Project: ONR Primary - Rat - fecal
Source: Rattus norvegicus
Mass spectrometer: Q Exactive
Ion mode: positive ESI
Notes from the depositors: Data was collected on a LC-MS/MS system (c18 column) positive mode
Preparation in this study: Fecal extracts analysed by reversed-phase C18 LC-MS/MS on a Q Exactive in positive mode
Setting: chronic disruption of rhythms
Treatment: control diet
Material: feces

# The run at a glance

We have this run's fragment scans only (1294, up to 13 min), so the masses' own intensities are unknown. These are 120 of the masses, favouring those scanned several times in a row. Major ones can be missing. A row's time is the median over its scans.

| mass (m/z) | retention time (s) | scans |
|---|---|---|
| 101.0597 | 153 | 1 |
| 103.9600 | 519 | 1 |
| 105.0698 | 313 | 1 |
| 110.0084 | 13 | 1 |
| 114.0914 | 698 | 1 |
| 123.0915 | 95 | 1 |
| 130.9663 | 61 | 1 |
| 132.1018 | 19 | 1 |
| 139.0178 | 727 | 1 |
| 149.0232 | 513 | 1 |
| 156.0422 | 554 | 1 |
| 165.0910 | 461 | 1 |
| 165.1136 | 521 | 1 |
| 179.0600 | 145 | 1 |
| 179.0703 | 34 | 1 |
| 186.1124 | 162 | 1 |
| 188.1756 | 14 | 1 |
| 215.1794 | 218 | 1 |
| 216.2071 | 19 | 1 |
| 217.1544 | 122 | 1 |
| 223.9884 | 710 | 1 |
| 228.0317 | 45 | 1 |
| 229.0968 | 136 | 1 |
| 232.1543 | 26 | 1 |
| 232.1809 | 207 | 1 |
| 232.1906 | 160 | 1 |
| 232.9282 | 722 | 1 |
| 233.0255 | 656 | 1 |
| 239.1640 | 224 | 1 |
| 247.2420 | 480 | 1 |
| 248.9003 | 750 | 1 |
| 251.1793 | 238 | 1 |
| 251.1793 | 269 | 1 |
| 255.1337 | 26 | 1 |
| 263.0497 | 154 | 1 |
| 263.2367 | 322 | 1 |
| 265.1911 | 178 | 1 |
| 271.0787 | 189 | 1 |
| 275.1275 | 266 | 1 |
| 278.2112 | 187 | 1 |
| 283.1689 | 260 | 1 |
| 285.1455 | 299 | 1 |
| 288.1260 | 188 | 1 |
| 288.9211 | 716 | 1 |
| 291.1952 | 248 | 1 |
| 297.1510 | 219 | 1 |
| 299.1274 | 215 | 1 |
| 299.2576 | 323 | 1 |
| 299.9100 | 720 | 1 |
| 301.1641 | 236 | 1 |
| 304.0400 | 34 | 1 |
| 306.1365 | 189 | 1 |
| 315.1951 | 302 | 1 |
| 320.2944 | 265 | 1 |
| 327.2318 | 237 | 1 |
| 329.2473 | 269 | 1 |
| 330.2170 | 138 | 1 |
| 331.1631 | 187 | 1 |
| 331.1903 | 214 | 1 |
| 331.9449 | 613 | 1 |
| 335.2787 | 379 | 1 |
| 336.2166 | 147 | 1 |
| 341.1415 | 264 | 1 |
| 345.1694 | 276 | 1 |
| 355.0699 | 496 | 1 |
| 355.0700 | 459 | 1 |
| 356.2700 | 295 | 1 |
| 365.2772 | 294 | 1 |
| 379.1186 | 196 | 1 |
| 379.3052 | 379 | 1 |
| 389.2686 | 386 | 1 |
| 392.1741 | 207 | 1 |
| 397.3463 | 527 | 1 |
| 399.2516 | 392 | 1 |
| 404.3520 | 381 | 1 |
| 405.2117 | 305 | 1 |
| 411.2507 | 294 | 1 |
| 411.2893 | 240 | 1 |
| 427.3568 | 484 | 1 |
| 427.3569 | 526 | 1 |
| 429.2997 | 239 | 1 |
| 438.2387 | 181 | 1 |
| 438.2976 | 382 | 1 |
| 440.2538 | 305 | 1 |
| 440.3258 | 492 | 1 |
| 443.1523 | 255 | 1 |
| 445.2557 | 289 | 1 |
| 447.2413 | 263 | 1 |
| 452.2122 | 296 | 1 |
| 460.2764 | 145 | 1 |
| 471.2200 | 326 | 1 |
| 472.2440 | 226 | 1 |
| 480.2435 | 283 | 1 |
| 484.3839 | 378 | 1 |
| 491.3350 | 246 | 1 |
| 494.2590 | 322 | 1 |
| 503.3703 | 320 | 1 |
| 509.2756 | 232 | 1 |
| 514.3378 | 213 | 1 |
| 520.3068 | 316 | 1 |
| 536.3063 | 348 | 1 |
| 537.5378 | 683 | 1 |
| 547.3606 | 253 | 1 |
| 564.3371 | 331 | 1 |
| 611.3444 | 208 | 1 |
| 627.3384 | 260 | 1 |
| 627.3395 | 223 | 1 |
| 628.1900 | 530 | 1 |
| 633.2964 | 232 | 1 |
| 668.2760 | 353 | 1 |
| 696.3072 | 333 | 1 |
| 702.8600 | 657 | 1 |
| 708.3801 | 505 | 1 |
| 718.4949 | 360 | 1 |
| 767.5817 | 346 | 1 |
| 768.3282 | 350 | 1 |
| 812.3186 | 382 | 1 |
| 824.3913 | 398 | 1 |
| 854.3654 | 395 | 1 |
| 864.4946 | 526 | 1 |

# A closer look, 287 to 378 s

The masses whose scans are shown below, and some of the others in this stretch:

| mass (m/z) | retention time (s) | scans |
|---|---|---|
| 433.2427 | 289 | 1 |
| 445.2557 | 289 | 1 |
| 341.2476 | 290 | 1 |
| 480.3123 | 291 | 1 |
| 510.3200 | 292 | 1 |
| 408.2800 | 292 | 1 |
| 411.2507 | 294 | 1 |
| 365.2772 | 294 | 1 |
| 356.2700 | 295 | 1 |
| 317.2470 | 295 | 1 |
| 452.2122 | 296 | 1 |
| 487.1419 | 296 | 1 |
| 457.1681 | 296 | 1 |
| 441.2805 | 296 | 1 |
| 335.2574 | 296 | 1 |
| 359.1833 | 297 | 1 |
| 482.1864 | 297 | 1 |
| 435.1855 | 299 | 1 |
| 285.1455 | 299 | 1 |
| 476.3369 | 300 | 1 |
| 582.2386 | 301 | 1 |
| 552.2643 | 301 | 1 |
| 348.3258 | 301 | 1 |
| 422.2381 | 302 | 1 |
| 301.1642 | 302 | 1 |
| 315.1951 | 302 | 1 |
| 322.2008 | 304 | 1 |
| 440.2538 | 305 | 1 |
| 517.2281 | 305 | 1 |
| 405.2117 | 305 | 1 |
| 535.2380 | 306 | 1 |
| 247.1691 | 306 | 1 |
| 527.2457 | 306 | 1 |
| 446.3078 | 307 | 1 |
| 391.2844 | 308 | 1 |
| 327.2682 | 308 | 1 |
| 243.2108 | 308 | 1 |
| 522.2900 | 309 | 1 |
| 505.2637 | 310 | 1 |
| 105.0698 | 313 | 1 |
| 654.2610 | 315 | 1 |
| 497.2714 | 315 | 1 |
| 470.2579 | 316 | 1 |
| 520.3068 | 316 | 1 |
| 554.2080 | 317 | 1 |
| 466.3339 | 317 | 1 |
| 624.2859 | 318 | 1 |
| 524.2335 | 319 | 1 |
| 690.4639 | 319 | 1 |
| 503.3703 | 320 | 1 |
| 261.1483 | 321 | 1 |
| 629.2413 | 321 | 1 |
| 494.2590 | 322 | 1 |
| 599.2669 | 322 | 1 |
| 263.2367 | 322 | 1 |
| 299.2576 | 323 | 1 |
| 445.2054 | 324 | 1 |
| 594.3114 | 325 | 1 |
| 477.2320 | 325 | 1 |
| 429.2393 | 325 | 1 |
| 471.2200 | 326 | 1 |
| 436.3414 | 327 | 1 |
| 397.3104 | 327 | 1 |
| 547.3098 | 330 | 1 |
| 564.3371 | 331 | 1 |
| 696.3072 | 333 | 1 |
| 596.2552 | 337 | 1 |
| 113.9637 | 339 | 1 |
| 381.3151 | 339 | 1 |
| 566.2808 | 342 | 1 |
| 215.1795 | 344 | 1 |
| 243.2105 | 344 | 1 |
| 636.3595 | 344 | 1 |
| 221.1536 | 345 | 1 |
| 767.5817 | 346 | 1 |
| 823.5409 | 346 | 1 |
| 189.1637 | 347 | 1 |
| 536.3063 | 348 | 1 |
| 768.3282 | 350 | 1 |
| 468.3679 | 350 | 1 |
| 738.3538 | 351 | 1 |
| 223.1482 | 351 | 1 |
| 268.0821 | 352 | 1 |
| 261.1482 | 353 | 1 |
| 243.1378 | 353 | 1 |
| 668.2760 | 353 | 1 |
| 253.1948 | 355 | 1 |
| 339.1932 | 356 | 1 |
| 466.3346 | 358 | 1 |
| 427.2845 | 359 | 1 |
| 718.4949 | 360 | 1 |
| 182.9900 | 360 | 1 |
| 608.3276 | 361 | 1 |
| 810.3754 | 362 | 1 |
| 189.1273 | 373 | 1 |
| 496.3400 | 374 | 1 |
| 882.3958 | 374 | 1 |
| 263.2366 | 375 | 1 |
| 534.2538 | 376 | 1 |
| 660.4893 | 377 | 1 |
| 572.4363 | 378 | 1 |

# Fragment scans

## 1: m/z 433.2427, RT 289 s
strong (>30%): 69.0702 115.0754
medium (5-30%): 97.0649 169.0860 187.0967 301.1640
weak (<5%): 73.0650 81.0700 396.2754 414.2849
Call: Ion C21H37O9+, likely [M+H]+ of C21H36O9; structure open. Estimated probability 0.77.
Assigned peaks:
- 69.0702 C5H9+
- 97.0649 C6H9O+
- 115.0754 C6H11O2+
- 169.0860 C9H13O3+
- 187.0967 C9H15O4+
- 301.1640 C15H25O6+

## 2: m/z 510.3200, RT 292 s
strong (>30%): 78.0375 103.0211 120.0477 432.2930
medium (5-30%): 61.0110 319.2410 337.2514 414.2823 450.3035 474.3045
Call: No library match. Formula: undetermined.

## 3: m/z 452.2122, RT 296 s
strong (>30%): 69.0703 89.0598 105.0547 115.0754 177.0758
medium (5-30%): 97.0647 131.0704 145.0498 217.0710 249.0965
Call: Ion C19H34NO11+, likely [M+NH4]+ of C19H30O11; structure open. Estimated probability 0.93. Class: Carboxylic acids and derivatives.
Assigned peaks:
- 69.0703 C5H9+
- 89.0598 C4H9O2+
- 97.0647 C6H9O+
- 105.0547 C4H9O3+
- 115.0754 C6H11O2+
- 131.0704 C6H11O3+
- 145.0498 C6H9O4+
- 177.0758 C7H13O5+
- 217.0710 C9H13O6+
- 249.0965 C10H17O7+

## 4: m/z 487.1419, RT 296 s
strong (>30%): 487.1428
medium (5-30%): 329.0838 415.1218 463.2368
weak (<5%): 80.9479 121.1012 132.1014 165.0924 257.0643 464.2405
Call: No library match. Formula: undetermined. Fragments with one fitting formula: 121.1012 C9H13+.

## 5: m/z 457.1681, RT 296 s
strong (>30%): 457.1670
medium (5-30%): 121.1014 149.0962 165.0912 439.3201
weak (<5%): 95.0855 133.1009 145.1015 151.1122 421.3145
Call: Appears at about the same time as scan 3, and together they fit one molecule, C19H30O11, as [M+NH4]+ there and [M+Na]+ here. That would make the ion C19H30NaO11+.
Assigned peaks:
- 95.0855 C7H11+
- 121.1014 C9H13+
- 133.1009 C10H13+
- 145.1015 C11H13+
- 149.0962 C10H13O+
- 151.1122 C10H15O+
- 165.0912 C10H13O2+
- 457.1670 C19H30NaO11+ (precursor)

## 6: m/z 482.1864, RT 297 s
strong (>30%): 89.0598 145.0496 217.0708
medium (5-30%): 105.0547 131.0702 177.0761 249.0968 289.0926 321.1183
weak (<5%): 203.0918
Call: Composition C19H32NO13+; not identified further. Estimated probability 0.91. Class: Carboxylic acids and derivatives.
Assigned peaks:
- 89.0598 C4H9O2+
- 105.0547 C4H9O3+
- 131.0702 C6H11O3+
- 145.0496 C6H9O4+
- 177.0761 C7H13O5+
- 203.0918 C9H15O5+
- 217.0708 C9H13O6+
- 249.0968 C10H17O7+
- 289.0926 C12H17O8+
- 321.1183 C13H21O9+

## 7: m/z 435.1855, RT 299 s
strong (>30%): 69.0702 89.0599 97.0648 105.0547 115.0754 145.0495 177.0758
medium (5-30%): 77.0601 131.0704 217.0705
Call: Elutes with scan 3, and together they fit one molecule, C19H30O11, as [M+NH4]+ there and [M+H]+ here. The ion is then C19H31O11+.
Assigned peaks:
- 69.0702 C5H9+
- 77.0601 C3H9O2+
- 89.0599 C4H9O2+
- 97.0648 C6H9O+
- 105.0547 C4H9O3+
- 115.0754 C6H11O2+
- 131.0704 C6H11O3+
- 145.0495 C6H9O4+
- 177.0758 C7H13O5+
- 217.0705 C9H13O6+

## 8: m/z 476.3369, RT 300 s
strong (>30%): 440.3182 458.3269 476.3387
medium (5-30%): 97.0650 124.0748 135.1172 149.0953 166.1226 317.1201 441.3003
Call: Best ion formula, uncertain: C28H46NO5+. Estimated probability 0.83.
Assigned peaks:
- 97.0650 C6H9O+
- 124.0748 C7H10NO+
- 135.1172 C10H15+
- 149.0953 C10H13O+
- 166.1226 C10H16NO+
- 440.3182 C28H42NO3+
- 441.3003 C28H41O4+
- 458.3269 C28H44NO4+
- 476.3387 C28H46NO5+ (precursor)

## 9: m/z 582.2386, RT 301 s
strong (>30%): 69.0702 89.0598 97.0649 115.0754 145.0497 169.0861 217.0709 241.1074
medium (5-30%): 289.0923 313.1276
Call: Ion C24H40NO15+, likely [M+NH4]+ of C24H36O15; structure open. Estimated probability 0.98. Class: Carboxylic acids and derivatives.
Assigned peaks:
- 69.0702 C5H9+
- 89.0598 C4H9O2+
- 97.0649 C6H9O+
- 115.0754 C6H11O2+
- 145.0497 C6H9O4+
- 169.0861 C9H13O3+
- 217.0709 C9H13O6+
- 241.1074 C12H17O5+
- 289.0923 C12H17O8+
- 313.1276 C15H21O7+

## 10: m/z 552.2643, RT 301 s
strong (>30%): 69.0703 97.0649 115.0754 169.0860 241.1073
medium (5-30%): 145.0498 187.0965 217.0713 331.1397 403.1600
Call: Ion C24H42NO13+, likely [M+NH4]+ of C24H38O13; structure open. Estimated probability 0.99. Class: Carboxylic acids and derivatives.
Assigned peaks:
- 69.0703 C5H9+
- 97.0649 C6H9O+
- 115.0754 C6H11O2+
- 145.0498 C6H9O4+
- 169.0860 C9H13O3+
- 187.0965 C9H15O4+
- 217.0713 C9H13O6+
- 241.1073 C12H17O5+
- 331.1397 C15H23O8+
- 403.1600 C18H27O10+

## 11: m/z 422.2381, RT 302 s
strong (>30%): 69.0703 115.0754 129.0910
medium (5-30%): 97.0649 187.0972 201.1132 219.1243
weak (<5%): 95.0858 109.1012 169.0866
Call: Ion C19H36NO9+, likely [M+NH4]+ of C19H32O9; structure open. Estimated probability 0.81.
Assigned peaks:
- 69.0703 C5H9+
- 97.0649 C6H9O+
- 115.0754 C6H11O2+
- 129.0910 C7H13O2+
- 169.0866 C9H13O3+
- 187.0972 C9H15O4+
- 201.1132 C10H17O4+

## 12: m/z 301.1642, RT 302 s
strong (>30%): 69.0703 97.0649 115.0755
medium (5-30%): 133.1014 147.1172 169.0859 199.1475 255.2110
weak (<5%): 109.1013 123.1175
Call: Best ion formula, uncertain: C15H25O6+. The call may need more than this one scan. Estimated probability 0.72.
Assigned peaks:
- 69.0703 C5H9+
- 97.0649 C6H9O+
- 109.1013 C8H13+
- 115.0755 C6H11O2+
- 133.1014 C10H13+
- 147.1172 C11H15+
- 169.0859 C9H13O3+

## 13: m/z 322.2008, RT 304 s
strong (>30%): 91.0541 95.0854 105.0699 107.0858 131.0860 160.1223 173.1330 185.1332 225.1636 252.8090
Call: Best ion formula, uncertain: C18H28NO4+. Estimated probability 0.87.
Assigned peaks:
- 91.0541 C7H7+
- 95.0854 C7H11+
- 105.0699 C8H9+
- 107.0858 C8H11+
- 131.0860 C10H11+
- 173.1330 C13H17+
- 185.1332 C14H17+
- 225.1636 C17H21+

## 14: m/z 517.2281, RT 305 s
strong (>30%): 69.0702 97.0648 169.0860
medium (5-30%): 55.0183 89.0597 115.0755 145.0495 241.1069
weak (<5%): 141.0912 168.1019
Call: Appears at about the same time as scan 10, and the two masses fit one molecule, C24H38O13, as [M+NH4]+ there and [M+H-H2O]+ here. The ion is then C24H37O12+.
Assigned peaks:
- 55.0183 C3H3O+
- 69.0702 C5H9+
- 89.0597 C4H9O2+
- 97.0648 C6H9O+
- 115.0755 C6H11O2+
- 141.0912 C8H13O2+
- 145.0495 C6H9O4+
- 169.0860 C9H13O3+
- 241.1069 C12H17O5+

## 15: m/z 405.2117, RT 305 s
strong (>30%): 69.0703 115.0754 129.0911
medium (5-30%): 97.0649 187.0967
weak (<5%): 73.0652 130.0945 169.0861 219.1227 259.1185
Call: Comes out with scan 11, and together they fit one molecule, C19H32O9, as [M+NH4]+ there and [M+H]+ here. So this ion is probably C19H33O9+.
Assigned peaks:
- 69.0703 C5H9+
- 97.0649 C6H9O+
- 115.0754 C6H11O2+
- 129.0911 C7H13O2+
- 187.0967 C9H15O4+

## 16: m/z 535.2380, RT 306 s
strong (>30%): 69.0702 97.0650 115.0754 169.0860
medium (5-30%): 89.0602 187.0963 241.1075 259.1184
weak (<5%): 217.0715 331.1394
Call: Elutes with scan 10, and together they fit one molecule, C24H38O13, as [M+NH4]+ there and [M+H]+ here. That would make the ion C24H39O13+.
Assigned peaks:
- 69.0702 C5H9+
- 89.0602 C4H9O2+
- 97.0650 C6H9O+
- 115.0754 C6H11O2+
- 169.0860 C9H13O3+
- 187.0963 C9H15O4+
- 217.0715 C9H13O6+
- 241.1075 C12H17O5+
- 259.1184 C12H19O6+
- 331.1394 C15H23O8+

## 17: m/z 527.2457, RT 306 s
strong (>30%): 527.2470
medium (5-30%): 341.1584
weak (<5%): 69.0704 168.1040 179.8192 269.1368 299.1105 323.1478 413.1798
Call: Best ion formula, uncertain: C24H40NaO11+. Estimated probability 0.65.
Assigned peaks:
- 69.0704 C5H9+
- 269.1368 C12H22NaO5+
- 299.1105 C12H20NaO7+
- 527.2470 C24H40NaO11+ (precursor)

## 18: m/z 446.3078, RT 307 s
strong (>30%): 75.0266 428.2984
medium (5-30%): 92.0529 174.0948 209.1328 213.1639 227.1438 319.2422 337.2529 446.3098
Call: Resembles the [M+H-2H2O]+ spectrum of Met-CA (CSCCC(NC(=O)CCC(C)C1CCC2C3C(O)CC4CC(O)CCC4(C)C3CC(O)C12C)C(=O)O, m/z 504.3142); the precursor differs by -C2H2O2. 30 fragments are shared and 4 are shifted. Ion formula C27H44NO2S+. Treat the relationship as a lead only.
Assigned peaks:
- 75.0266 C3H7S+
- 92.0529 C3H10NS+
- 174.0948 C8H16NOS+
- 209.1328 C16H17+
- 213.1639 C16H21+
- 227.1438 C16H19O+
- 319.2422 C24H31+
- 337.2529 C24H33O+
- 428.2984 C27H42NOS+
- 446.3098 C27H44NO2S+ (precursor)

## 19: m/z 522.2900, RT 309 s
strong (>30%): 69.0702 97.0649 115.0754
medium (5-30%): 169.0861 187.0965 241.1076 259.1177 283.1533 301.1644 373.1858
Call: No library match. Tentative formulas, best first: C24H44NO11+ 0.90. If right, neutral C24H40O11, [M+NH4]+. Under C24H44NO11+: fragment formulas: 373.1858 C18H29O8+, 301.1644 C15H25O6+, 283.1533 C15H23O5+, 259.1177 C12H19O6+, 241.1076 C12H17O5+, 187.0965 C9H15O4+, 169.0861 C9H13O3+, 115.0754 C6H11O2+, 97.0649 C6H9O+, 69.0702 C5H9+.

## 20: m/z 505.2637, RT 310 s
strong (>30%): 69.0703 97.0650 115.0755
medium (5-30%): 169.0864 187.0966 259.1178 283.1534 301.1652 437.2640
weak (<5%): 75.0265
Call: Ion C24H41O11+; neutral C24H40O11, RDBE 5; structure open.
Assigned peaks:
- 69.0703 C5H9+
- 97.0650 C6H9O+
- 115.0755 C6H11O2+
- 169.0864 C9H13O3+
- 187.0966 C9H15O4+
- 259.1178 C12H19O6+
- 283.1534 C15H23O5+
- 301.1652 C15H25O6+

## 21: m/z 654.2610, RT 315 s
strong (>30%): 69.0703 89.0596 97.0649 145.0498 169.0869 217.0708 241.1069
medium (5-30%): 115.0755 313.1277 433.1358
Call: Ion C27H44NO17+, likely [M+NH4]+ of C27H40O17; structure open. Estimated probability 0.94. Class: Carboxylic acids and derivatives.
Assigned peaks:
- 69.0703 C5H9+
- 89.0596 C4H9O2+
- 97.0649 C6H9O+
- 115.0755 C6H11O2+
- 145.0498 C6H9O4+
- 169.0869 C9H13O3+
- 217.0708 C9H13O6+
- 241.1069 C12H17O5+
- 313.1277 C15H21O7+
- 433.1358 C18H25O12+

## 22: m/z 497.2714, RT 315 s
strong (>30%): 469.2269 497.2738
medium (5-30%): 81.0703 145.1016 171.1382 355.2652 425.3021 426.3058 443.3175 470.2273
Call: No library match. Formula: undetermined. Fragments with one fitting formula: 171.1382 C10H19O2+, 145.1016 C11H13+, 81.0703 C6H9+.

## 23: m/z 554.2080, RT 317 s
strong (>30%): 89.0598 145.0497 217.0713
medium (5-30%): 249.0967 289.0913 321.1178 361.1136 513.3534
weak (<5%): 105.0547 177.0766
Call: Formula only (level 4): ion C22H36NO15+; adduct uncertain.
Assigned peaks:
- 89.0598 C4H9O2+
- 105.0547 C4H9O3+
- 145.0497 C6H9O4+
- 177.0766 C7H13O5+
- 217.0713 C9H13O6+
- 249.0967 C10H17O7+
- 289.0913 C12H17O8+
- 321.1178 C13H21O9+
- 361.1136 C15H21O10+

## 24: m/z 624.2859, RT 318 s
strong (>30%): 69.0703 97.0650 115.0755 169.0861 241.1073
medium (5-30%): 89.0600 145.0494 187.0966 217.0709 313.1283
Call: Ion C27H46NO15+, likely [M+NH4]+ of C27H42O15; structure open. Estimated probability 0.98. Class: Carboxylic acids and derivatives.
Assigned peaks:
- 69.0703 C5H9+
- 89.0600 C4H9O2+
- 97.0650 C6H9O+
- 115.0755 C6H11O2+
- 145.0494 C6H9O4+
- 169.0861 C9H13O3+
- 187.0966 C9H15O4+
- 217.0709 C9H13O6+
- 241.1073 C12H17O5+
- 313.1283 C15H21O7+

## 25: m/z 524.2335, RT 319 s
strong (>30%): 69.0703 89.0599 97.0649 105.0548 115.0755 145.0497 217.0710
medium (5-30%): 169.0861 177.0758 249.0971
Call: Ion C22H38NO13+, likely [M+NH4]+ of C22H34O13; structure open. Estimated probability 0.84. Class: Carboxylic acids and derivatives.
Assigned peaks:
- 69.0703 C5H9+
- 89.0599 C4H9O2+
- 97.0649 C6H9O+
- 105.0548 C4H9O3+
- 115.0755 C6H11O2+
- 145.0497 C6H9O4+
- 169.0861 C9H13O3+
- 177.0758 C7H13O5+
- 217.0710 C9H13O6+
- 249.0971 C10H17O7+

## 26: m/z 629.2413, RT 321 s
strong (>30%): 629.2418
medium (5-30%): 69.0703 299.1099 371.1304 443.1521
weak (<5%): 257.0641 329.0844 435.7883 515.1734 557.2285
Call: Comes out with scan 24, and the two masses fit one molecule, C27H42O15, as [M+NH4]+ there and [M+Na]+ here. So this ion is probably C27H42NaO15+.
Assigned peaks:
- 69.0703 C5H9+
- 257.0641 C9H14NaO7+
- 299.1099 C12H20NaO7+
- 329.0844 C12H18NaO9+
- 371.1304 C15H24NaO9+
- 443.1521 C18H28NaO11+
- 515.1734 C21H32NaO13+
- 629.2418 C27H42NaO15+ (precursor)

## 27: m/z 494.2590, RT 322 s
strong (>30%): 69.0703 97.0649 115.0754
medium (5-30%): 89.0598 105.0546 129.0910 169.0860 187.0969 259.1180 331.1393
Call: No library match. Tentative formulas, best first: C22H40NO11+ 0.87. If right, neutral C22H36O11, [M+NH4]+. Under C22H40NO11+: fragment formulas: 331.1393 C15H23O8+, 259.1180 C12H19O6+, 187.0969 C9H15O4+, 169.0860 C9H13O3+, 129.0910 C7H13O2+, 115.0754 C6H11O2+, 105.0546 C4H9O3+, 97.0649 C6H9O+, 89.0598 C4H9O2+, 69.0703 C5H9+.

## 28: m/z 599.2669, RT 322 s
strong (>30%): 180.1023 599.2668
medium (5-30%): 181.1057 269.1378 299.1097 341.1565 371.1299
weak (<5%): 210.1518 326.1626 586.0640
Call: Composition C27H44NaO13+; not identified further. Another ion of the same compound would help confirm this.

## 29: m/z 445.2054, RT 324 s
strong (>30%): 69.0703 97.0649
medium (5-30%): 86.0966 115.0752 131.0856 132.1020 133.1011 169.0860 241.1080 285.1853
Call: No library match. Formula: undetermined. Fragments with one fitting formula: 133.1011 C10H13+, 132.1020 C6H14NO2+, 131.0856 C10H11+, 97.0649 C6H9O+, 86.0966 C5H12N+, 69.0703 C5H9+.

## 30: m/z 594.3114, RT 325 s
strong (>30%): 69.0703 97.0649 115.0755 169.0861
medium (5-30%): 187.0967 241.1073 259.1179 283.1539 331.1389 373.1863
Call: Ion C27H48NO13+, likely [M+NH4]+ of C27H44O13; structure open. Estimated probability 0.95.
Assigned peaks:
- 69.0703 C5H9+
- 97.0649 C6H9O+
- 115.0755 C6H11O2+
- 169.0861 C9H13O3+
- 187.0967 C9H15O4+
- 241.1073 C12H17O5+
- 259.1179 C12H19O6+
- 283.1539 C15H23O5+
- 331.1389 C15H23O8+
- 373.1863 C18H29O8+

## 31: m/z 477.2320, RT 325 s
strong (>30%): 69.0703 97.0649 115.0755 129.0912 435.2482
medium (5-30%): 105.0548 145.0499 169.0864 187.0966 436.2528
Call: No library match. Formula: undetermined. Fragments with one fitting formula: 169.0864 C9H13O3+, 145.0499 C6H9O4+, 129.0912 C7H13O2+, 115.0755 C6H11O2+, 105.0548 C4H9O3+, 97.0649 C6H9O+, 69.0703 C5H9+.

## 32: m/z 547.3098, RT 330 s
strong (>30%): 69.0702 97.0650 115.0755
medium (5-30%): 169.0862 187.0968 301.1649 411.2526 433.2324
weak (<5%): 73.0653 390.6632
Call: Best ion formula, uncertain: C27H47O11+. Another ion of the same compound would help confirm this. Estimated probability 0.76.
Assigned peaks:
- 69.0702 C5H9+
- 97.0650 C6H9O+
- 115.0755 C6H11O2+
- 169.0862 C9H13O3+
- 187.0968 C9H15O4+
- 301.1649 C15H25O6+
- 411.2526 C26H35O4+

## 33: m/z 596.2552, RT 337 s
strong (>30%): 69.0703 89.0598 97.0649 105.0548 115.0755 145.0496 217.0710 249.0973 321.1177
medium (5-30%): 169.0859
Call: Best formula C25H38O15 as [M+NH4]+; not identified further.
Assigned peaks:
- 69.0703 C5H9+
- 89.0598 C4H9O2+
- 97.0649 C6H9O+
- 105.0548 C4H9O3+
- 115.0755 C6H11O2+
- 145.0496 C6H9O4+
- 169.0859 C9H13O3+
- 217.0710 C9H13O6+
- 249.0973 C10H17O7+
- 321.1177 C13H21O9+

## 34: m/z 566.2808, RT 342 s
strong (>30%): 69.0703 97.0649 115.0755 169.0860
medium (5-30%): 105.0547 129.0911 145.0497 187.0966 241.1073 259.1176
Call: Ion C25H44NO13+, likely [M+NH4]+ of C25H40O13; structure open. Estimated probability 0.98. Class: Carboxylic acids and derivatives.
Assigned peaks:
- 69.0703 C5H9+
- 97.0649 C6H9O+
- 105.0547 C4H9O3+
- 115.0755 C6H11O2+
- 129.0911 C7H13O2+
- 145.0497 C6H9O4+
- 169.0860 C9H13O3+
- 187.0966 C9H15O4+
- 241.1073 C12H17O5+
- 259.1176 C12H19O6+

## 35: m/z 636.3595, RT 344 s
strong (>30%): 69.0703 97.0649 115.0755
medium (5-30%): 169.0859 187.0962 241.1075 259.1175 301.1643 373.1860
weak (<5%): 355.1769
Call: Ion C30H54NO13+, likely [M+NH4]+ of C30H50O13; structure open. Estimated probability 0.98. Class: Carboxylic acids and derivatives.
Assigned peaks:
- 69.0703 C5H9+
- 97.0649 C6H9O+
- 115.0755 C6H11O2+
- 169.0859 C9H13O3+
- 187.0962 C9H15O4+
- 241.1075 C12H17O5+
- 259.1175 C12H19O6+
- 301.1643 C15H25O6+
- 355.1769 C18H27O7+
- 373.1860 C18H29O8+

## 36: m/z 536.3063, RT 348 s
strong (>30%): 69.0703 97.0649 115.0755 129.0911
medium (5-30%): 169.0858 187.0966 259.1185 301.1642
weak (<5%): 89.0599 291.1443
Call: Ion C25H46NO11+, likely [M+NH4]+ of C25H42O11; structure open. Estimated probability 0.98.
Assigned peaks:
- 69.0703 C5H9+
- 89.0599 C4H9O2+
- 97.0649 C6H9O+
- 115.0755 C6H11O2+
- 129.0911 C7H13O2+
- 169.0858 C9H13O3+
- 187.0966 C9H15O4+
- 259.1185 C12H19O6+
- 291.1443 C13H23O7+
- 301.1642 C15H25O6+

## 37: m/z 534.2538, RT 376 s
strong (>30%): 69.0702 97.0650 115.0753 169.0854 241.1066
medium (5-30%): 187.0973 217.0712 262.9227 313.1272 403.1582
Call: Ion C24H40NO12+, likely [M+NH4]+ of C24H36O12; structure open. Estimated probability 0.98.
Assigned peaks:
- 69.0702 C5H9+
- 97.0650 C6H9O+
- 115.0753 C6H11O2+
- 169.0854 C9H13O3+
- 187.0973 C9H15O4+
- 217.0712 C9H13O6+
- 241.1066 C12H17O5+
- 313.1272 C15H21O7+

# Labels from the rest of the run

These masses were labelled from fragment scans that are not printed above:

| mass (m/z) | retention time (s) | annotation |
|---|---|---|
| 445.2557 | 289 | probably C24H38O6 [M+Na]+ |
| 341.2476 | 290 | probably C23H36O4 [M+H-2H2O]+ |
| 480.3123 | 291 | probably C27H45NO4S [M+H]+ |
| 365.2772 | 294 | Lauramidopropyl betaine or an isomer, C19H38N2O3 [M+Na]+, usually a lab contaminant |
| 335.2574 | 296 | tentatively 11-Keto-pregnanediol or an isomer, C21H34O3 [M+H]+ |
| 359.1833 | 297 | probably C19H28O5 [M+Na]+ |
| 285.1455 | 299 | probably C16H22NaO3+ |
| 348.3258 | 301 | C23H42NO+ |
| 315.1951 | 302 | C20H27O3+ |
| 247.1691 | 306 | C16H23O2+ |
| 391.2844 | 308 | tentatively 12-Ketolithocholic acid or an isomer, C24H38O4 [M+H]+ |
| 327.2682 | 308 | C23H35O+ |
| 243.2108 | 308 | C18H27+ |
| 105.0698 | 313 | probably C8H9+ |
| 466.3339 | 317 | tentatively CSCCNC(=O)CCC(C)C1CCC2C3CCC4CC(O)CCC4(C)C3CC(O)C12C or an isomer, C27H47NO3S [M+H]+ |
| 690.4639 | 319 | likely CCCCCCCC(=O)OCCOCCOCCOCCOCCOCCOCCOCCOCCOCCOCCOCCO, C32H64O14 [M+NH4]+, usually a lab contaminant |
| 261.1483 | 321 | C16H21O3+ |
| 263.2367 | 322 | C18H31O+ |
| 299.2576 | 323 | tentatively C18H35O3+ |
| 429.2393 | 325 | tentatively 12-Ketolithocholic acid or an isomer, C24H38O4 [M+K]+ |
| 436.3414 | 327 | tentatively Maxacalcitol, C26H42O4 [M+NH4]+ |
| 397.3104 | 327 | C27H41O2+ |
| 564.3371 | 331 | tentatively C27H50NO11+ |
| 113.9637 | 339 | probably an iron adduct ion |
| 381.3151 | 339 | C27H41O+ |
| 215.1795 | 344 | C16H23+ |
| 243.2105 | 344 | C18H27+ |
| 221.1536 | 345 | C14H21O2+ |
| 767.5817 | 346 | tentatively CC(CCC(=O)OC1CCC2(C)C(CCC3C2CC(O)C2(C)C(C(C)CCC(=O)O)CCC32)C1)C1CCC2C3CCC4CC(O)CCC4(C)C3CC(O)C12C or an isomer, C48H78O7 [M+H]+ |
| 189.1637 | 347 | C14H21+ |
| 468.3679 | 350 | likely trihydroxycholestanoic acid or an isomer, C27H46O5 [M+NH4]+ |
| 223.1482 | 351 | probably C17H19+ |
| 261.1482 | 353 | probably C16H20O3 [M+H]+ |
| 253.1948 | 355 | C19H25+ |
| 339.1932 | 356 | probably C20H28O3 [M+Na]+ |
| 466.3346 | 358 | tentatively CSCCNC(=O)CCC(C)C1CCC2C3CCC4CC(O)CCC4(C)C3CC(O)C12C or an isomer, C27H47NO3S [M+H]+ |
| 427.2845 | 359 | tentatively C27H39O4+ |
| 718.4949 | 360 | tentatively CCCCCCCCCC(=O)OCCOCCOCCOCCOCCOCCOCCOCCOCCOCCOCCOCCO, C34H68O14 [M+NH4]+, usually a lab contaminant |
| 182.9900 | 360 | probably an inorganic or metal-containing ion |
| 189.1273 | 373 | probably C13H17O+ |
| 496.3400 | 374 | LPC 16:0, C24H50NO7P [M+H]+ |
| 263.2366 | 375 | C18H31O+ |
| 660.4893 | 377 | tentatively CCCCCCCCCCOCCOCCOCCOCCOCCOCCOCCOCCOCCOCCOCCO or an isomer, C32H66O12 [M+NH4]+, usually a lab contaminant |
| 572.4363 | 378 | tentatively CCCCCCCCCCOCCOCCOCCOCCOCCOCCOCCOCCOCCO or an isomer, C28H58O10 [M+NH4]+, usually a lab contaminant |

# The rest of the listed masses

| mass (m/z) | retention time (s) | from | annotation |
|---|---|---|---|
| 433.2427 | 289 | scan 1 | probably C21H36O9 [M+H]+ |
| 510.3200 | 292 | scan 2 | unlabelled |
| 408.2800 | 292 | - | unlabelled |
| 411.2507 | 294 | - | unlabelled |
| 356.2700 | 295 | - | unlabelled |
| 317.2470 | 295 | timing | probably [M+H-H2O]+ of the molecule that gives 335.2574 (tentatively 11-Keto-pregnanediol or an isomer) |
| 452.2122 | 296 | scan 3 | probably C19H30O11 [M+NH4]+ |
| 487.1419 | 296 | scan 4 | unlabelled |
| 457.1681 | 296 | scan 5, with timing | probably [M+Na]+ of the molecule that gives 452.2122 (C19H30O11) |
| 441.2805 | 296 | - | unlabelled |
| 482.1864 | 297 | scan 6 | C19H32NO13+ |
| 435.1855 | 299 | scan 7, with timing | probably [M+H]+ of the molecule that gives 452.2122 (C19H30O11) |
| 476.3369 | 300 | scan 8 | tentatively C28H46NO5+ |
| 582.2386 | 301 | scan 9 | probably C24H36O15 [M+NH4]+ |
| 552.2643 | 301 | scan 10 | probably C24H38O13 [M+NH4]+ |
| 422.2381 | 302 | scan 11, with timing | probably [M+NH4]+ of the molecule that gives 405.2117 (C19H32O9) |
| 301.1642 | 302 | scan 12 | tentatively C15H25O6+ |
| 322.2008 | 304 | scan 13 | tentatively C18H28NO4+ |
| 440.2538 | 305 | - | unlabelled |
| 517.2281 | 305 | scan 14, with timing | probably [M+H-H2O]+ of the molecule that gives 552.2643 (C24H38O13) |
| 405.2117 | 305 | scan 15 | probably C19H32O9 [M+H]+ |
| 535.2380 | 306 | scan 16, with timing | probably [M+H]+ of the molecule that gives 552.2643 (C24H38O13) |
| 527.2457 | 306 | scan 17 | tentatively C24H40NaO11+ |
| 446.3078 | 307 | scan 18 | C27H44NO2S+ |
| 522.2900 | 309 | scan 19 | unlabelled |
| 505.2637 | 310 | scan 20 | C24H41O11+ |
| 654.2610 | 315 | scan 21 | probably C27H40O17 [M+NH4]+ |
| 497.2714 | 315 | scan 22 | unlabelled |
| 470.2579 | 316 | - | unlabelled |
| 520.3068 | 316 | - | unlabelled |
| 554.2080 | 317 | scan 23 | C22H36NO15+ |
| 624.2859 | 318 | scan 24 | probably C27H42O15 [M+NH4]+ |
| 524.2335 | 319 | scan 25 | probably C22H34O13 [M+NH4]+ |
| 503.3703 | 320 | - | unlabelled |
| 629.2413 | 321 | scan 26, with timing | probably [M+Na]+ of the molecule that gives 624.2859 (C27H42O15) |
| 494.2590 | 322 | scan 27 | unlabelled |
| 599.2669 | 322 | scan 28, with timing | probably [M+Na]+ of the molecule that gives 594.3114 (C27H44O13) |
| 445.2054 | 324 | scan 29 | unlabelled |
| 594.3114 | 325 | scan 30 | probably C27H44O13 [M+NH4]+ |
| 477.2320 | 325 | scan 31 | unlabelled |
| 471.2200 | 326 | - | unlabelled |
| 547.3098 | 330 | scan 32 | tentatively C27H47O11+ |
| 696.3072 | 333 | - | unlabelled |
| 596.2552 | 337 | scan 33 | probably C25H38O15 [M+NH4]+ |
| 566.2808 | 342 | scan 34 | probably C25H40O13 [M+NH4]+ |
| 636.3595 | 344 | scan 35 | probably C30H50O13 [M+NH4]+ |
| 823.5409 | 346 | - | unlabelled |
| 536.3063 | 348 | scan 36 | probably C25H42O11 [M+NH4]+ |
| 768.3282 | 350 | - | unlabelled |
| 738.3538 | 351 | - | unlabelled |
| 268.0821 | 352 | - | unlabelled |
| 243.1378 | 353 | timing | probably [M+H-H2O]+ of the molecule that gives 261.1482 (C16H20O3) |
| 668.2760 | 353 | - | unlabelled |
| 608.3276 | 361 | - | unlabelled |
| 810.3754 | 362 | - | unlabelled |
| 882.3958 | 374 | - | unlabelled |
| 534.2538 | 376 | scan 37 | probably C24H36O12 [M+NH4]+ |

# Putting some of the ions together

- At 296 s, 3 masses probably come from one molecule, C19H30O11: 452.2122 [M+NH4]+, 435.1855 [M+H]+ and 457.1681 [M+Na]+.
- At 296 s, 2 masses probably come from one molecule, tentatively 11-Keto-pregnanediol or an isomer (C21H34O3): 335.2574 [M+H]+ and 317.2470 [M+H-H2O]+.
- At 301 s, 3 masses probably come from one molecule, C24H38O13: 552.2643 [M+NH4]+, 535.2380 [M+H]+ and 517.2281 [M+H-H2O]+.
- At 305 s, 2 masses probably come from one molecule, C19H32O9: 405.2117 [M+H]+ and 422.2381 [M+NH4]+.
- At 318 s, 2 masses probably come from one molecule, C27H42O15: 624.2859 [M+NH4]+ and 629.2413 [M+Na]+.
- At 325 s, 2 masses probably come from one molecule, C27H44O13: 594.3114 [M+NH4]+ and 599.2669 [M+Na]+.
- At 353 s, 2 masses probably come from one molecule, C16H20O3: 261.1482 [M+H]+ and 243.1378 [M+H-H2O]+.